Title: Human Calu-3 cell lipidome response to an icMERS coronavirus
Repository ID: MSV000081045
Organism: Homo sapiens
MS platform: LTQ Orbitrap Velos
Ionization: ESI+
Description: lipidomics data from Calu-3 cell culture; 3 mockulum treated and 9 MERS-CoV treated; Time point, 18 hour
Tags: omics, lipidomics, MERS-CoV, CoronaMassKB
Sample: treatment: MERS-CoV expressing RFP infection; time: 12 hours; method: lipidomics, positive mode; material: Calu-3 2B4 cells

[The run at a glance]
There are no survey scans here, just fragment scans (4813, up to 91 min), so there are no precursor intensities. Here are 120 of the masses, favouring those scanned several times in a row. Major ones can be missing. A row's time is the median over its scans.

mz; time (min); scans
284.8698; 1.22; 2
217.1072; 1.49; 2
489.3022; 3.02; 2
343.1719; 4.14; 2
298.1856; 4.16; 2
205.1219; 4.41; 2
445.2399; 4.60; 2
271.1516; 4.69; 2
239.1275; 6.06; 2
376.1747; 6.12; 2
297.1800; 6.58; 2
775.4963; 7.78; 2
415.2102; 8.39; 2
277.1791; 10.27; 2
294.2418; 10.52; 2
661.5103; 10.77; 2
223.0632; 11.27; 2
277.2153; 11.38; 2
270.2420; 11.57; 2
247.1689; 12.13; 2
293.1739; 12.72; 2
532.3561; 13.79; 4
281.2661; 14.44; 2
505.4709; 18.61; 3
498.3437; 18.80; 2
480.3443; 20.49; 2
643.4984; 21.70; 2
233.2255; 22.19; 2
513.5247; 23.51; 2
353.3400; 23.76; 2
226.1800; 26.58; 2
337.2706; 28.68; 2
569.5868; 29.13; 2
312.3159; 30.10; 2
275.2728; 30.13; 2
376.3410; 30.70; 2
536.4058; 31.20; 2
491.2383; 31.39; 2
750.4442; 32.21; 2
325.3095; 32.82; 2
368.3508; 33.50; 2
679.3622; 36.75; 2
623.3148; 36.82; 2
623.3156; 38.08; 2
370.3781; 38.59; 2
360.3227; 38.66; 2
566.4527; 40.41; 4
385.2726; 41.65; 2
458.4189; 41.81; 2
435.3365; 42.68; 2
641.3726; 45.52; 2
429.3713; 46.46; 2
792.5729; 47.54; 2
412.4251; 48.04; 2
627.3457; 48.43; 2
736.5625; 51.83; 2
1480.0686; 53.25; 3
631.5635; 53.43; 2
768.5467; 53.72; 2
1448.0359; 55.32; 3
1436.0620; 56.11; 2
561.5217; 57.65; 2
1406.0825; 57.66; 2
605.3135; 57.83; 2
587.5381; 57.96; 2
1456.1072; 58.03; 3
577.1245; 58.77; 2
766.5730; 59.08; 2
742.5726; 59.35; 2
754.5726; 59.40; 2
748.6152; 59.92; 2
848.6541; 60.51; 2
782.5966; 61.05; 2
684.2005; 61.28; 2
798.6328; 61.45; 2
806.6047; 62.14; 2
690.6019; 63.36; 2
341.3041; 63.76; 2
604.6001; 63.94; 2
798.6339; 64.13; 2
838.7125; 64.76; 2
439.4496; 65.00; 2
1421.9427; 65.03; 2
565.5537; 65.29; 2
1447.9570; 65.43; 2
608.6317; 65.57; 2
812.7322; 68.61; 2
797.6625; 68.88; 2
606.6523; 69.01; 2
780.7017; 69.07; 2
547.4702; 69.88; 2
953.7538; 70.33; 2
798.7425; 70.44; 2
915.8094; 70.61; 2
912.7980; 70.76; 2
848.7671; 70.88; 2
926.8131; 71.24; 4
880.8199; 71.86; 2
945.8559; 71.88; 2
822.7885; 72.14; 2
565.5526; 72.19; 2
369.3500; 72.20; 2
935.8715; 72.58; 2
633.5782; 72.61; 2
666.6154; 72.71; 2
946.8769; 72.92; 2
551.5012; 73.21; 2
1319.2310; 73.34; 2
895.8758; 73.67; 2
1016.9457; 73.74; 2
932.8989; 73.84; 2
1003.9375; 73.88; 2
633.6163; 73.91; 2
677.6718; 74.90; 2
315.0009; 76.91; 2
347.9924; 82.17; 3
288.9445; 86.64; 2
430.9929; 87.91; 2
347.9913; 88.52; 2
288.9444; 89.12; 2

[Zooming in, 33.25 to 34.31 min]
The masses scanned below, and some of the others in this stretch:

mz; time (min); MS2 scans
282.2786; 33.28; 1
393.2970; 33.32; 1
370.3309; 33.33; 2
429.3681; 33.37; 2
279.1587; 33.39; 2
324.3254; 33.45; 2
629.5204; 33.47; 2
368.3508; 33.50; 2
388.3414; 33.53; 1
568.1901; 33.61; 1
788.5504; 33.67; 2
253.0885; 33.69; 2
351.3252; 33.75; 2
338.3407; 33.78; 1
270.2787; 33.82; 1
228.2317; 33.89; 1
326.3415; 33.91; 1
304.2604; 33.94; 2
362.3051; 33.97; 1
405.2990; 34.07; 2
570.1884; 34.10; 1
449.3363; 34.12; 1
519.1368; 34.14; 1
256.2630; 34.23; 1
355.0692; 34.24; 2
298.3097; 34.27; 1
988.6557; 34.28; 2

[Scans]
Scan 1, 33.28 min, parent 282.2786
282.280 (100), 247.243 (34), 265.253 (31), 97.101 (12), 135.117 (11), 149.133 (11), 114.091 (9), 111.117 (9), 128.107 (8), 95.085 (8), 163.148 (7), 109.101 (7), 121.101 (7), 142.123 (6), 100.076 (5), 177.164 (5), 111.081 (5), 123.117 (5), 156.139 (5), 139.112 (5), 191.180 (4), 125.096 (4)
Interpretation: A weak lead: FA 18:1 amide, C18H35NO, [M+H]+.
Fragment ions:
- m/z 95.085 C7H11+ (C11H25NO lost)
- m/z 97.101 C7H13+ (C11H23NO lost)
- m/z 100.076 C5H10NO+ (C13H26 lost)
- m/z 109.101 C8H13+ (C10H23NO lost)
- m/z 111.081 C7H11O+ (C11H25N lost)
- m/z 111.117 C8H15+ (C10H21NO lost)
- m/z 114.091 C6H12NO+ (C12H24 lost)
- m/z 121.101 C9H13+
- m/z 123.117 C9H15+ (C9H21NO lost)
- m/z 125.096 C8H13O+ (C10H23N lost)
- m/z 128.107 C7H14NO+ (C11H22 lost)
- m/z 135.117 C10H15+
- m/z 139.112 C9H15O+ (C9H21N lost)
- m/z 142.123 C8H16NO+ (C10H20 lost)
- m/z 149.133 C11H17+
- m/z 156.139 C9H18NO+ (C9H18 lost)
- m/z 247.243 C18H31+ (H2O + NH3 lost)
- m/z 265.253 C18H33O+ (NH3 lost)
- m/z 282.280 C18H36NO+ (precursor)

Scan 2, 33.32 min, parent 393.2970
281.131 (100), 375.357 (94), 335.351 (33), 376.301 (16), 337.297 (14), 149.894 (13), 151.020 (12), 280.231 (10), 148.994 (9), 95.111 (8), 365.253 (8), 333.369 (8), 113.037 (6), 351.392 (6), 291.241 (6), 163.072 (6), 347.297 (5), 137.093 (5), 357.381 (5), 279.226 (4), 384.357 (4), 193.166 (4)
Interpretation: Best ion formula, uncertain: C22H42NaO4+. Another ion of the same compound would help confirm this.

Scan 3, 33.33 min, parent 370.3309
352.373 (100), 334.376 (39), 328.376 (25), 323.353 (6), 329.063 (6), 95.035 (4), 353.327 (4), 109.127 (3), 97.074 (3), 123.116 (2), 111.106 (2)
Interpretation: Ion formula C22H44NO3+; adduct and structure open. A better scan would help confirm this. Much of the strong signal is not assigned to this ion.

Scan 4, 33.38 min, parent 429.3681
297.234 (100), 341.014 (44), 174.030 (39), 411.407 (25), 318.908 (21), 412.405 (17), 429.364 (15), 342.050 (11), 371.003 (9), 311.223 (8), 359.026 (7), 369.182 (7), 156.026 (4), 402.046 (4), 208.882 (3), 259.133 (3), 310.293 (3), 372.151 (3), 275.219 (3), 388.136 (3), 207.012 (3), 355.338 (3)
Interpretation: Likely siloxane background ion. A better scan would help confirm this.

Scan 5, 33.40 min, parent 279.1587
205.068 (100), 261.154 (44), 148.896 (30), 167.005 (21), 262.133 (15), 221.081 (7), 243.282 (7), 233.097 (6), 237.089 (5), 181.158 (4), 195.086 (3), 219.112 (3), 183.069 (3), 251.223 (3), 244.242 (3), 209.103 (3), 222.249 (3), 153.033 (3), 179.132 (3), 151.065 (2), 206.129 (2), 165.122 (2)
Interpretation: Best ion formula, uncertain: C16H23O4+. A better scan would help confirm this. Much of the strong signal is not assigned to this ion.

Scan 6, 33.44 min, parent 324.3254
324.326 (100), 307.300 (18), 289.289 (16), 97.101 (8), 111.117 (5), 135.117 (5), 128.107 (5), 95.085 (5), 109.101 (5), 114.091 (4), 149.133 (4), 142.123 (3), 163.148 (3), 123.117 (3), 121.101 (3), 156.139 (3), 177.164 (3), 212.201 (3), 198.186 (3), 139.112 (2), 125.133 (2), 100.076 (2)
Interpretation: C21H42NO+; most likely C21H41NO as [M+H]+. No structure assigned. Class: Fatty Acyls.
Fragment ions:
- m/z 95.085 C7H11+
- m/z 97.101 C7H13+
- m/z 100.076 C5H10NO+
- m/z 109.101 C8H13+
- m/z 111.117 C8H15+
- m/z 114.091 C6H12NO+
- m/z 121.101 C9H13+
- m/z 123.117 C9H15+
- m/z 125.133 C9H17+ (C12H25NO lost)
- m/z 128.107 C7H14NO+ (C14H28 lost)
- m/z 135.117 C10H15+
- m/z 139.112 C9H15O+ (C12H27N lost)
- m/z 142.123 C8H16NO+ (C13H26 lost)
- m/z 149.133 C11H17+
- m/z 156.139 C9H18NO+ (C12H24 lost)
- m/z 163.148 C12H19+
- m/z 177.164 C13H21+
- m/z 198.186 C12H24NO+ (C9H18 lost)
- m/z 212.201 C13H26NO+ (C8H16 lost)
- m/z 289.289 C21H37+ (H2O + NH3 lost)
- m/z 307.300 C21H39O+ (NH3 lost)
- m/z 324.326 C21H42NO+ (precursor)

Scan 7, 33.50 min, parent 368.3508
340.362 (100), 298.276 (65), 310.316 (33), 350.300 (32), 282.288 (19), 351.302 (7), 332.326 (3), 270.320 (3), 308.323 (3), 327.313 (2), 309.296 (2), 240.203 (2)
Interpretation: Ion formula C23H46NO2+; adduct and structure open. A better scan would help confirm this. Much of the strong signal is not assigned to this ion.

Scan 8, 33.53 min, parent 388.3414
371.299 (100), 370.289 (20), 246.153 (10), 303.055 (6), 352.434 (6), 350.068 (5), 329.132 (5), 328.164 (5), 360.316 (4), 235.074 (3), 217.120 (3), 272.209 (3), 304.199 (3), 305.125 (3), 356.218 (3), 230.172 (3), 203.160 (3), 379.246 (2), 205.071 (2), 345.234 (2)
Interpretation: Best ion formula, uncertain: C22H46NO4+. A better scan would help confirm this. Much of the strong signal is not assigned to this ion.

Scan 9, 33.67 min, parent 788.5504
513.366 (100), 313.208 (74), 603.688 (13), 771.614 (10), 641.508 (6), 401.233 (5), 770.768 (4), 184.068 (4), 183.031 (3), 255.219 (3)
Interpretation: C42H78NO12+; most likely C42H74O12 as [M+NH4]+. No structure assigned. A better scan would help confirm this.
Fragment ions:
- m/z 401.233 C24H33O5+
- m/z 513.366 C25H53O10+

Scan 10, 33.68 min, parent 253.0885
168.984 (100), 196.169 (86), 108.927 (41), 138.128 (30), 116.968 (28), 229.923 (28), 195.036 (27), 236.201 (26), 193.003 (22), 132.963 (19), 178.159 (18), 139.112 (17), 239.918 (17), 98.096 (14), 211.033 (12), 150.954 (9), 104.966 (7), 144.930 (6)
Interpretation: Small ions: 139.112 C9H15O+.

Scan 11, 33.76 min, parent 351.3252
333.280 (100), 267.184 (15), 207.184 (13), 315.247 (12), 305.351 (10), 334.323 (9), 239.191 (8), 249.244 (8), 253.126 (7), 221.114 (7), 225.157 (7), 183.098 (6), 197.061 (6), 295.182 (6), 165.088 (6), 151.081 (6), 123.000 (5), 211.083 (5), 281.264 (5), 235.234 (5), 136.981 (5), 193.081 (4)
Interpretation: Ion formula C23H43O2+; adduct and structure open. A better scan would help confirm this. Much of the strong signal is not assigned to this ion.

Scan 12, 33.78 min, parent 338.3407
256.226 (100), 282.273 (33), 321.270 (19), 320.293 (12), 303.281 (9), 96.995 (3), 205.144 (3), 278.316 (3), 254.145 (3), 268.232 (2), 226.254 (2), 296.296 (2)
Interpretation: Best ion formula, uncertain: C22H44NO+. A better scan would help confirm this. Much of the strong signal is not assigned to this ion.

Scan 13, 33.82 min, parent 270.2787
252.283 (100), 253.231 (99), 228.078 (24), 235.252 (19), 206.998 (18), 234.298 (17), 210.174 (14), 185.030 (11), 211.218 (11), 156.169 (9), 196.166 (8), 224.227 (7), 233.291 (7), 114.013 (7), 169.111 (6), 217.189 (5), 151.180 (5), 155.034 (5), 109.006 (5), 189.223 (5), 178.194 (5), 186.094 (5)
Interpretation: Best ion formula, uncertain: C17H36NO+. A better scan would help confirm this. Much of the strong signal is not assigned to this ion.

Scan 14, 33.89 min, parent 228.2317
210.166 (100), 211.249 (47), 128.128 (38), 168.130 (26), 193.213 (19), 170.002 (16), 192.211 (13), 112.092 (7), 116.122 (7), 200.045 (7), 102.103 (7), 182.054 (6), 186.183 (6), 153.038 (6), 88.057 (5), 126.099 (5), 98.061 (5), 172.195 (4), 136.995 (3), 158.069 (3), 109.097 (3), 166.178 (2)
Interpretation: Best ion formula, uncertain: C14H30NO+. A better scan would help confirm this. Much of the strong signal is not assigned to this ion.

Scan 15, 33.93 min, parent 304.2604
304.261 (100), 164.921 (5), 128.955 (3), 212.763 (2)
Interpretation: Ion formula C18H35NNaO+; adduct and structure open. Another ion of the same compound would help confirm this.

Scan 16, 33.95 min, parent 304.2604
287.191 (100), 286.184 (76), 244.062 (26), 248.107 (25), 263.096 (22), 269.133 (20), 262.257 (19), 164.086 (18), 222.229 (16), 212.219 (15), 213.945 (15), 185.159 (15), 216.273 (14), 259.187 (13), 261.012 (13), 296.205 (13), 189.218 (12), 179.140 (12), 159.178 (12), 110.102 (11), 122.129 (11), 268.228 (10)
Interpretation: Ion formula C18H35NNaO+; adduct and structure open. Another ion of the same compound would help confirm this. Much of the strong signal is not assigned to this ion.

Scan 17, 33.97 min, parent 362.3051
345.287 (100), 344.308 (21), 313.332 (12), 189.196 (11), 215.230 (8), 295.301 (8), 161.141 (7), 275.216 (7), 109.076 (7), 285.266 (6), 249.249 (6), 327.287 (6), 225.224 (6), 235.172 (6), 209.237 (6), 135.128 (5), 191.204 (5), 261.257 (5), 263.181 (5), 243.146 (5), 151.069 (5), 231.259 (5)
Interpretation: Best ion formula, uncertain: C23H40NO2+. Much of the strong signal is not assigned to this ion.

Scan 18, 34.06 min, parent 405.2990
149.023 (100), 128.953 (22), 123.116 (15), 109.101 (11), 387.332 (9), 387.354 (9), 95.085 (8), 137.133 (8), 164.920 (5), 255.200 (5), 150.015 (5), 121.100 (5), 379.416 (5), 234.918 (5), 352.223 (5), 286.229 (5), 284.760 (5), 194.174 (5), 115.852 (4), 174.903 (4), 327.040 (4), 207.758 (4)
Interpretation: Best ion formula, uncertain: C25H41O4+. Class: Benzene and substituted derivatives. A better scan would help confirm this.
Fragment ions:
- m/z 95.085 C7H11+
- m/z 109.101 C8H13+
- m/z 123.116 C9H15+
- m/z 137.133 C10H17+
- m/z 149.023 C8H5O3+

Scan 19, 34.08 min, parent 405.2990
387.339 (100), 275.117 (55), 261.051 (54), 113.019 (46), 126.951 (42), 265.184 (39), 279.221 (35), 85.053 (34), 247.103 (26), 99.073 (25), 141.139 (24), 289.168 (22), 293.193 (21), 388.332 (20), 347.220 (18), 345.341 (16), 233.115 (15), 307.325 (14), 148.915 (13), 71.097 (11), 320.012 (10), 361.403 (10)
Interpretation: Best ion formula, uncertain: C25H41O4+. A better scan would help confirm this. Much of the strong signal is not assigned to this ion.

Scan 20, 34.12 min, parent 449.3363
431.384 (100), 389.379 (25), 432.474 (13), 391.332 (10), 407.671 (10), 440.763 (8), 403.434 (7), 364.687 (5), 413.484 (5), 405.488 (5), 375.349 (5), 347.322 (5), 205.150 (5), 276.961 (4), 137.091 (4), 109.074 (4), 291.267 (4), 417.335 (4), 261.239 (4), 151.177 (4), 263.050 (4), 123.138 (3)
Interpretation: Best ion formula, uncertain: C26H45N2O4+. A better scan would help confirm this. Much of the strong signal is not assigned to this ion.

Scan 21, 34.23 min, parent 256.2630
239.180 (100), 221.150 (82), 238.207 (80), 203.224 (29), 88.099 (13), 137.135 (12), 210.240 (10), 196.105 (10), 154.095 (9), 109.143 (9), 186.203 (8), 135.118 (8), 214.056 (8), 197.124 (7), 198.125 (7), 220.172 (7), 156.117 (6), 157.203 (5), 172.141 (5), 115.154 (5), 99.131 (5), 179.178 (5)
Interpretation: Best ion formula, uncertain: C16H34NO+. A better scan would help confirm this. Much of the strong signal is not assigned to this ion.

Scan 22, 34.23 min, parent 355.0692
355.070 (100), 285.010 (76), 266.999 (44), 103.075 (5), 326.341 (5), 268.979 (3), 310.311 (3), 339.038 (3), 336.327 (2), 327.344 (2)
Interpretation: Likely siloxane background ion.

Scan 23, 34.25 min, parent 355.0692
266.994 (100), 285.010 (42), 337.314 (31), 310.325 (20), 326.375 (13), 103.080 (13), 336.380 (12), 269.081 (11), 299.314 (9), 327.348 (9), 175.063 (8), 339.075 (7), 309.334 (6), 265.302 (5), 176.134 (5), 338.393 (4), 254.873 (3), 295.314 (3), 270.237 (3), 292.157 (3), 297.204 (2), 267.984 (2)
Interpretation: Likely siloxane background ion. A better scan would help confirm this.

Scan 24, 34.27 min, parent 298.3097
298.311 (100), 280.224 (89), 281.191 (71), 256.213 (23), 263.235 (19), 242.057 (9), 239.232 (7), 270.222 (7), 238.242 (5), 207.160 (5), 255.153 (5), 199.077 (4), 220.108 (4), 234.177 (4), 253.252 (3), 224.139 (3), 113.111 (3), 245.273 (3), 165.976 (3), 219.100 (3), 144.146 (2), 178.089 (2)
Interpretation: Best ion formula, uncertain: C19H40NO+. Much of the strong signal is not assigned to this ion.

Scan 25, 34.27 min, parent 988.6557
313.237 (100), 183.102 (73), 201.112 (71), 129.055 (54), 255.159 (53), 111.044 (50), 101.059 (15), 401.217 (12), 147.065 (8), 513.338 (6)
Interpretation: Best ion formula, uncertain: C52H94NO16+.
Fragment ions:
- m/z 101.059 C5H9O2+
- m/z 111.044 C6H7O2+
- m/z 129.055 C6H9O3+
- m/z 147.065 C6H11O4+
- m/z 183.102 C10H15O3+
- m/z 201.112 C10H17O4+
- m/z 255.159 C14H23O4+
- m/z 313.237 C18H33O4+
- m/z 401.217 C20H33O8+
- m/z 513.338 C35H45O3+

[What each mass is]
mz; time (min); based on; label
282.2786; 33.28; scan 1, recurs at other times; tentatively FA 18:1 amide, C18H35NO [M+H]+, usually a lab contaminant (perhaps background, or a peak's tail)
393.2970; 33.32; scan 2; tentatively C22H42NaO4+
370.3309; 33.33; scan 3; probably C22H44NO3+ (the spectrum may be mixed)
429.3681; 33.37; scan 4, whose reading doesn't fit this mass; not assigned
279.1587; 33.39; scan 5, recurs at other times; tentatively C16H23O4+ (the spectrum may be mixed) (perhaps background, or a peak's tail)
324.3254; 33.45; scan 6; probably C21H41NO [M+H]+
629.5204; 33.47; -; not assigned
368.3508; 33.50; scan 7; probably C23H46NO2+ (the spectrum may be mixed)
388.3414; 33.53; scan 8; tentatively C22H46NO4+ (the spectrum may be mixed)
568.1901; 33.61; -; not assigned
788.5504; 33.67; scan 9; probably C42H74O12 [M+NH4]+
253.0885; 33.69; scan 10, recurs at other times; not assigned (perhaps background, or a peak's tail)
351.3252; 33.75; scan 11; probably C23H43O2+ (the spectrum may be mixed)
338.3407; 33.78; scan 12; tentatively C22H44NO+ (the spectrum may be mixed)
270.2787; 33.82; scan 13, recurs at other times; tentatively C17H36NO+ (the spectrum may be mixed) (perhaps background, or a peak's tail)
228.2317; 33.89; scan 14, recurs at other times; tentatively C14H30NO+ (the spectrum may be mixed) (perhaps background, or a peak's tail)
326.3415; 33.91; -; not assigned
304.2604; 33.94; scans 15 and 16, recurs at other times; probably C18H35NNaO+ (perhaps background, or a peak's tail)
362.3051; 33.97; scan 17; tentatively C23H40NO2+ (the spectrum may be mixed)
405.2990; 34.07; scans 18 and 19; tentatively C25H41O4+
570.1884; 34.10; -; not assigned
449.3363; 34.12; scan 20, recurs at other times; tentatively C26H45N2O4+ (the spectrum may be mixed) (perhaps background, or a peak's tail)
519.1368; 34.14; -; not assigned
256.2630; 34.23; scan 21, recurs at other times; tentatively C16H34NO+ (the spectrum may be mixed) (perhaps background, or a peak's tail)
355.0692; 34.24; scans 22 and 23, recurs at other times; probably a siloxane background ion (perhaps background, or a peak's tail)
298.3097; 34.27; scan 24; tentatively C19H40NO+ (the spectrum may be mixed)
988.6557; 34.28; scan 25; tentatively C52H94NO16+